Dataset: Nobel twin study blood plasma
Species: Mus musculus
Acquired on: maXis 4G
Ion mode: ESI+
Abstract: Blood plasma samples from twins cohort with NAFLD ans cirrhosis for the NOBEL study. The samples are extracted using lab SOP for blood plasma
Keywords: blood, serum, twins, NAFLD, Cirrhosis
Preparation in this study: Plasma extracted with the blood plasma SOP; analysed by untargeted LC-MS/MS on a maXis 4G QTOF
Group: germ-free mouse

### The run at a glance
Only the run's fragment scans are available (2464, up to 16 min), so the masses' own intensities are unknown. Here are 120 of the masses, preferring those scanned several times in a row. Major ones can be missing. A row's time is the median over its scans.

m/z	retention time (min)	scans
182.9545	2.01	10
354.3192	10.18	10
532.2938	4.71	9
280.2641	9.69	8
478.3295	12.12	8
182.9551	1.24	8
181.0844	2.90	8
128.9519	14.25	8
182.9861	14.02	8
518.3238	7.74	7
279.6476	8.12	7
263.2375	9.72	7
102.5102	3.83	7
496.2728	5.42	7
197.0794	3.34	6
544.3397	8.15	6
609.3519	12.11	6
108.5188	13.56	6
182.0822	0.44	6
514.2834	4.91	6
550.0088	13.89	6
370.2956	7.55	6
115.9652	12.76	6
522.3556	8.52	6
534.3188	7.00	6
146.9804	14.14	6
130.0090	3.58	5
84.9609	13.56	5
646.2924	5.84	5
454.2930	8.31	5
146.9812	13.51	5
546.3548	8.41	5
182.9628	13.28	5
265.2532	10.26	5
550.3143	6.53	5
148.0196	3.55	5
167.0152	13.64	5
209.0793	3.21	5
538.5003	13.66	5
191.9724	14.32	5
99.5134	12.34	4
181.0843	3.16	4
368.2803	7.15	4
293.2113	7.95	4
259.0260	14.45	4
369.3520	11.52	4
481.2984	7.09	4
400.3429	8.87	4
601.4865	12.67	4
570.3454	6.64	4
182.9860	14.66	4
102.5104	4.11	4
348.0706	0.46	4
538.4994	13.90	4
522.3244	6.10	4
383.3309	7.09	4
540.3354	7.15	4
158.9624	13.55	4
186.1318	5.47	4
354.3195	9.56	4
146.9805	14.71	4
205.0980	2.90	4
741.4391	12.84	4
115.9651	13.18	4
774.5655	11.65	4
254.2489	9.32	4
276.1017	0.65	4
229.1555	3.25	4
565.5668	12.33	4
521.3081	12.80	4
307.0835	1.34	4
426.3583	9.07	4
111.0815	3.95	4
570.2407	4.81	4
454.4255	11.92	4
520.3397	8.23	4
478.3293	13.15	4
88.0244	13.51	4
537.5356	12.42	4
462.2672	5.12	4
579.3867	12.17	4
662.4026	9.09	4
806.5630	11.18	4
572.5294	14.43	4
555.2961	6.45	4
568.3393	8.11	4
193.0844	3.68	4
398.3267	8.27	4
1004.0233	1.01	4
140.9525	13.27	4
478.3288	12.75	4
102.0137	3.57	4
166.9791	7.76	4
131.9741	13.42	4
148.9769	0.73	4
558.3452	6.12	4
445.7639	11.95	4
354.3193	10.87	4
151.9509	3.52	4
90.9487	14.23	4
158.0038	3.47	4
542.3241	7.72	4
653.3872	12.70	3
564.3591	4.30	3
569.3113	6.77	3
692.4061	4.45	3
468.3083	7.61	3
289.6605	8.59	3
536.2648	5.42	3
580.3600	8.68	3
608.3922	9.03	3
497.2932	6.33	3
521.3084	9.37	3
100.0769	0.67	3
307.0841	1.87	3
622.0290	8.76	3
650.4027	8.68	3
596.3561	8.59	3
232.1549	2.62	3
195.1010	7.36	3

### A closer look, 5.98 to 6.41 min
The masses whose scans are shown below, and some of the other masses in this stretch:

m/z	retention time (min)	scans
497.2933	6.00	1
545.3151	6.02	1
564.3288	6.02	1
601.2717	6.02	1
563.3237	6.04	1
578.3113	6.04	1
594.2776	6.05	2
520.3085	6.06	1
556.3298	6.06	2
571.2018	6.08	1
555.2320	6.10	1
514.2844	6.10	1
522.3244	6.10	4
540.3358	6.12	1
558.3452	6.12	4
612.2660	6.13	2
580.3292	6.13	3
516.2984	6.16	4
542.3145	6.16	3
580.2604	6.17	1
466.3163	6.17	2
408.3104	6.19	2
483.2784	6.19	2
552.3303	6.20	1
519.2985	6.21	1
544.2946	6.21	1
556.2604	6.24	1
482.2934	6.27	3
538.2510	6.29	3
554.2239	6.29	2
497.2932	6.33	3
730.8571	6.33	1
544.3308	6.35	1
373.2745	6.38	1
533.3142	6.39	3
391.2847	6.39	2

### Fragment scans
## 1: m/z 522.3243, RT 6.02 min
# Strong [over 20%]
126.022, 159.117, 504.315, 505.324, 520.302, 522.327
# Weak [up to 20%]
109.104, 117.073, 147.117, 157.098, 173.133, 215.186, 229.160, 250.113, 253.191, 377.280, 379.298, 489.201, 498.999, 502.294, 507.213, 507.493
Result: Best ion formula, uncertain: C29H48NO5S+. (p = 0.61).
Fragment ions:
m/z 117.073 C6H13S+
m/z 126.022 C2H8NO3S+
m/z 147.117 C11H15+
m/z 159.117 C12H15+
m/z 173.133 C13H17+
m/z 229.160 C16H21O+
m/z 250.113 C10H20NO4S+
m/z 504.315 C29H46NO4S+ (H2O lost)
m/z 505.324 C29H47NO4S+•
m/z 522.327 precursor

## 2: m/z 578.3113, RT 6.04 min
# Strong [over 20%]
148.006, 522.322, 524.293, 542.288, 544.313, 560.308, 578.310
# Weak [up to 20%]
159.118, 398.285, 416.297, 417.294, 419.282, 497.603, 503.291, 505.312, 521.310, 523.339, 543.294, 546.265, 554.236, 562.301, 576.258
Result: Unassigned.

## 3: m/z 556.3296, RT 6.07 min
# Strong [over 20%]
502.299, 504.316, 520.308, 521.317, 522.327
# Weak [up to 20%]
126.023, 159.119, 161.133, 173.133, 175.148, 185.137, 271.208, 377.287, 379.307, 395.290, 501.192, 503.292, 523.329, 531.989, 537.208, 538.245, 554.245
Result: The ion is C29H50NO7S+.

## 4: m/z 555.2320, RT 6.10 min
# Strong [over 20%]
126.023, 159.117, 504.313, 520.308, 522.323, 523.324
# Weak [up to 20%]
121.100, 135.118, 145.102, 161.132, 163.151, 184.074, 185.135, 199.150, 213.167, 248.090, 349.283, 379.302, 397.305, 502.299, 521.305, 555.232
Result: No annotation.

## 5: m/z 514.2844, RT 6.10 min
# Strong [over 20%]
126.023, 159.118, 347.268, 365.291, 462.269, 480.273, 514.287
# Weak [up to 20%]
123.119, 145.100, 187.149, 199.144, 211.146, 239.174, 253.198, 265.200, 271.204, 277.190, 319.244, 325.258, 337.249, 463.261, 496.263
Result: Best ion formula, uncertain: C26H44NO7S+.

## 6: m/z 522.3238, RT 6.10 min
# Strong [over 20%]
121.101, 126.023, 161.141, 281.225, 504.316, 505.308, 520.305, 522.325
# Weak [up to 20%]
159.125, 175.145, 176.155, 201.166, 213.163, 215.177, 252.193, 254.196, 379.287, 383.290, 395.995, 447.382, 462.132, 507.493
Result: Best ion formula, uncertain: C29H48NO5S+. A better scan would help confirm this.

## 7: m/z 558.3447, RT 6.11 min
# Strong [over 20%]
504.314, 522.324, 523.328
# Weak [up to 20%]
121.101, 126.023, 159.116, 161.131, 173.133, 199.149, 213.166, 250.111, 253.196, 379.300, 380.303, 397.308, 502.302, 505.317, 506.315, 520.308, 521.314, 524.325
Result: Best ion formula, uncertain: C29H52NO7S+. A better scan would help confirm this.

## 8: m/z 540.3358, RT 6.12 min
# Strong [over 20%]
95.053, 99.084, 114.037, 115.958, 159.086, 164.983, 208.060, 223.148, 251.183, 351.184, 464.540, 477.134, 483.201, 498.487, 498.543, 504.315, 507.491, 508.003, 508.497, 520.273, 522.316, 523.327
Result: Best ion formula, uncertain: C29H50NO6S+. A better scan would help confirm this. Some main peaks are unassigned, so the spectrum may be mixed.

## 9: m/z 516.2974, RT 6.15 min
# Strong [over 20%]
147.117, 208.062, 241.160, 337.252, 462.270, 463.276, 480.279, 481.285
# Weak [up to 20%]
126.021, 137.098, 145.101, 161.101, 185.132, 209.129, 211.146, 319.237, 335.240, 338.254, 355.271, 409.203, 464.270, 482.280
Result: Ion C26H46NO7S+, likely [M+H]+ of C26H45NO7S; structure open. (p = 0.80). Class: Steroids and steroid derivatives.
Fragment ions:
m/z 137.098 C9H13O+
m/z 145.101 C11H13+
m/z 147.117 C11H15+
m/z 161.101 C8H17OS+
m/z 208.062 C10H10NO4+
m/z 241.160 C17H21O+
m/z 335.240 C24H31O+
m/z 462.270 C26H40NO4S+ (3 H2O lost)
m/z 464.270 C22H42NO7S+ (C4H4 lost)
m/z 480.279 C26H42NO5S+ (2 H2O lost)
Candidates for C26H45NO7S [M+H]+, with the chance of each:
taurohyocholic acid, CC(CCC(=O)NCCS(=O)(=O)O)C1CCC2C3C(O)C(O)C4CC(O)CCC4(C)C3CCC12C (0.18)
CC(CCC(=O)NCCS(=O)(=O)O)C1CCC2C3(O)CCC4CC(O)CCC4(C)C3CC(O)C12C (0.05)
none of these (0.77)

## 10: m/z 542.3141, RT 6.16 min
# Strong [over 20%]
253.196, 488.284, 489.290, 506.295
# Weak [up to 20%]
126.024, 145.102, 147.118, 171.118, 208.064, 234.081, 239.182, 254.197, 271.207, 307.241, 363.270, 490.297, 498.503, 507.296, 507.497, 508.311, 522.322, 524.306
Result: Ion C28H48NO7S+, likely [M+H]+ of C28H47NO7S; structure open. (p = 0.79). Class: Steroids and steroid derivatives.
Fragment ions:
m/z 126.024 C2H8NO3S+
m/z 145.102 C11H13+
m/z 147.118 C11H15+
m/z 171.118 C13H15+
m/z 208.064 C7H14NO4S+
m/z 234.081 C9H16NO4S+
m/z 239.182 C18H23+
m/z 253.196 C19H25+
m/z 271.207 C19H27O+
m/z 363.270 C26H35O+
m/z 488.284 C28H42NO4S+ (3 H2O lost)
m/z 506.295 C28H44NO5S+ (2 H2O lost)
m/z 524.306 C28H46NO6S+ (H2O lost)
Candidates for C28H47NO7S [M+H]+, with the chance of each:
CC(C=CC(C)C1CCC2C3C(O)CC4CC(O)CCC4(C)C3CC(O)C12C)C(=O)NCCS(=O)(=O)O (in silico) (0.15)
none of these (0.85)

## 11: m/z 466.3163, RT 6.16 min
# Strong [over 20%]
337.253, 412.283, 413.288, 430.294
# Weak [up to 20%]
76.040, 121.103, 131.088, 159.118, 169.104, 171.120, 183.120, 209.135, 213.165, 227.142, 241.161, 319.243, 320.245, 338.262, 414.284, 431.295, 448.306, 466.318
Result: Best ion formula, uncertain: C26H44NO6+. This ion alone may not settle the call. (p = 0.84).
Fragment ions:
m/z 76.040 C2H6NO2+
m/z 159.118 C12H15+
m/z 213.165 C16H21+
m/z 241.161 C17H21O+
m/z 319.243 C24H31+
m/z 320.245 C16H34NO5+
m/z 337.253 C24H33O+
m/z 412.283 C23H40O6+•
m/z 448.306 C26H42NO5+ (H2O lost)
m/z 466.318 precursor

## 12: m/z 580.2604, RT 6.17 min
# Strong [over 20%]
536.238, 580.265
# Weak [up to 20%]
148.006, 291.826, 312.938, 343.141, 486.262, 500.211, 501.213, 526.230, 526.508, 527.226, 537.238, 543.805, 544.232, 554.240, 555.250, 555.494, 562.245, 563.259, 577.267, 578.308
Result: Neutral losses: 3 H2O to 526.230.

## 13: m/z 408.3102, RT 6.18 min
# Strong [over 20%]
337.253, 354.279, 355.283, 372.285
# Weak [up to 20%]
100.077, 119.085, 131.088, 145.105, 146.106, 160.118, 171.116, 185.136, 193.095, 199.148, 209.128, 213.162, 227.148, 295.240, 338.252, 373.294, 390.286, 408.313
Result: Ion C24H42NO4+, likely [M+H]+ of C24H41NO4; structure open. A better scan would help confirm this. (p = 0.73).
Fragment ions:
m/z 100.077 C5H10NO+
m/z 119.085 C9H11+
m/z 199.148 C15H19+
m/z 337.253 C24H33O+
m/z 354.279 C24H36NO+ (3 H2O lost)
m/z 408.313 precursor
Candidates for C24H41NO4 [M+H]+, with the chance of each:
CC(CCC(N)=O)C1CCC2C3C(O)CC4CC(O)CCC4(C)C3CC(O)C12C (0.32)
CC(CCC(=O)O)C1CCC2C3C(O)CC4CC(N)CCC4(C)C3CC(O)C12C (0.04)
none of these (0.64)

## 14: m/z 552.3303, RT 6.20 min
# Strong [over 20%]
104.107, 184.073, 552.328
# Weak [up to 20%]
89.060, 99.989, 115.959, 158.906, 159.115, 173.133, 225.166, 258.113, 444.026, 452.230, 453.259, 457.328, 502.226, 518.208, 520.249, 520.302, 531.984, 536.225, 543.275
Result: Unassigned.

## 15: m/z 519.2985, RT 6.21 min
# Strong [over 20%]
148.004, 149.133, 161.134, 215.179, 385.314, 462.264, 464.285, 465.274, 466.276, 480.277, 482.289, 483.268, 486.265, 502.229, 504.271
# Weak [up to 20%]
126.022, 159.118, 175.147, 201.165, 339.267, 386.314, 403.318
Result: No confident match or formula.

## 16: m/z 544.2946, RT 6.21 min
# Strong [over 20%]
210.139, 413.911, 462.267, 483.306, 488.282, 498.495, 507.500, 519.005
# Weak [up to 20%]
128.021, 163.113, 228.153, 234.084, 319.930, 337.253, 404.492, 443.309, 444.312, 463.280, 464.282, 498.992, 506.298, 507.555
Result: Unassigned.

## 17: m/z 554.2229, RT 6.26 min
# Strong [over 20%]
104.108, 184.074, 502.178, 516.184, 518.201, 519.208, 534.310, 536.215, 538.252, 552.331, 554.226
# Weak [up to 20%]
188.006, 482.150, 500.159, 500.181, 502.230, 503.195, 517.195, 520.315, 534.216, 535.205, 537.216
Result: Neutral losses: H2O to 536.215.

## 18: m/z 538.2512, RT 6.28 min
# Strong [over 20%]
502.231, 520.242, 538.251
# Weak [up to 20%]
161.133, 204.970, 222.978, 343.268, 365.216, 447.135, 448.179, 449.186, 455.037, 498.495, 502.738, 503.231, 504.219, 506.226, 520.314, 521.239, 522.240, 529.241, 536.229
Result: Neutral losses: H2O to 520.242, 2 H2O to 502.231.

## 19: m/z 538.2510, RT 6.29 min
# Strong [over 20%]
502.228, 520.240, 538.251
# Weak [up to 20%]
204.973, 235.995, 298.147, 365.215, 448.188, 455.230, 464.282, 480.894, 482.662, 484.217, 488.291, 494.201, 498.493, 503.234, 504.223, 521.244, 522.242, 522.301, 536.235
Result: Unassigned.

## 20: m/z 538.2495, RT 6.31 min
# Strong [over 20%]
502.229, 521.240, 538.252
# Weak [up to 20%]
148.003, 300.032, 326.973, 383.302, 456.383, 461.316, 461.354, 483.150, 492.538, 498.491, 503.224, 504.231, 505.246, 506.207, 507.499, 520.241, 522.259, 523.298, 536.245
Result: Neutral losses: H2O to 520.241.

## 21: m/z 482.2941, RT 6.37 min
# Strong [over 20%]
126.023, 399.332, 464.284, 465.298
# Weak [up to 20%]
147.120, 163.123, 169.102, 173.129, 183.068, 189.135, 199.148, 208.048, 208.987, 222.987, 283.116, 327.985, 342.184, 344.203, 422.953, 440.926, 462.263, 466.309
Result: Neutral losses: H2O to 464.284.

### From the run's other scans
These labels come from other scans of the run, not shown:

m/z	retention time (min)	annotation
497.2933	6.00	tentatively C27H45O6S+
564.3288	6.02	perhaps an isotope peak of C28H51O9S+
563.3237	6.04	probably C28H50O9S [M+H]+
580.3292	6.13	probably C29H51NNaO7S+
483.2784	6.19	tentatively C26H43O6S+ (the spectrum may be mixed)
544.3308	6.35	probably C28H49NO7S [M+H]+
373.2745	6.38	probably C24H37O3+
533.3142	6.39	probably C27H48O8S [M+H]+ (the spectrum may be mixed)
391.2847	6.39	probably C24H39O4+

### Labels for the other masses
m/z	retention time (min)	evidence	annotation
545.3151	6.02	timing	probably [M+H-H2O]+ of the molecule that gives 563.3237 (C28H50O9S)
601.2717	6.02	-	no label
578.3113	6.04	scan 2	no label
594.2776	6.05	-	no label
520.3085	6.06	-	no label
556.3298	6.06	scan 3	probably C29H50NO7S+
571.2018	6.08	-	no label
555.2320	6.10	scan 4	no label
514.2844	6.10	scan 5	tentatively C26H44NO7S+
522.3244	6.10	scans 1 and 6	tentatively C29H48NO5S+
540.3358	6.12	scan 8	tentatively C29H50NO6S+ (the spectrum may be mixed)
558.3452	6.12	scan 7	tentatively C29H52NO7S+
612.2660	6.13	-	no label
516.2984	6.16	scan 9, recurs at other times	probably C26H45NO7S [M+H]+ (perhaps background, or a peak's tail)
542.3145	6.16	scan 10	probably C28H47NO7S [M+H]+
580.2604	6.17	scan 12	no label
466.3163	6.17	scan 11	tentatively C26H44NO6+
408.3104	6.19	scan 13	probably C24H41NO4 [M+H]+
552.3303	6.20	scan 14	no label
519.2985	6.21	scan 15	no label
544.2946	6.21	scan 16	no label
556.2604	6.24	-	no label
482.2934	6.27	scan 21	no label
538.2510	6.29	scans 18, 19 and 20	no label
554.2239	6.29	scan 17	no label
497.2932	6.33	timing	probably [M+H-2H2O]+ of the molecule that gives 533.3142 (C27H48O8S)
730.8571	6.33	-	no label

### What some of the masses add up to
- At 6.04 min, 2 masses probably come from one molecule, C28H50O9S: 563.3237 [M+H]+ and 545.3151 [M+H-H2O]+.
- At 6.39 min, 2 masses probably come from one molecule, C27H48O8S: 533.3142 [M+H]+ and 497.2932 [M+H-2H2O]+.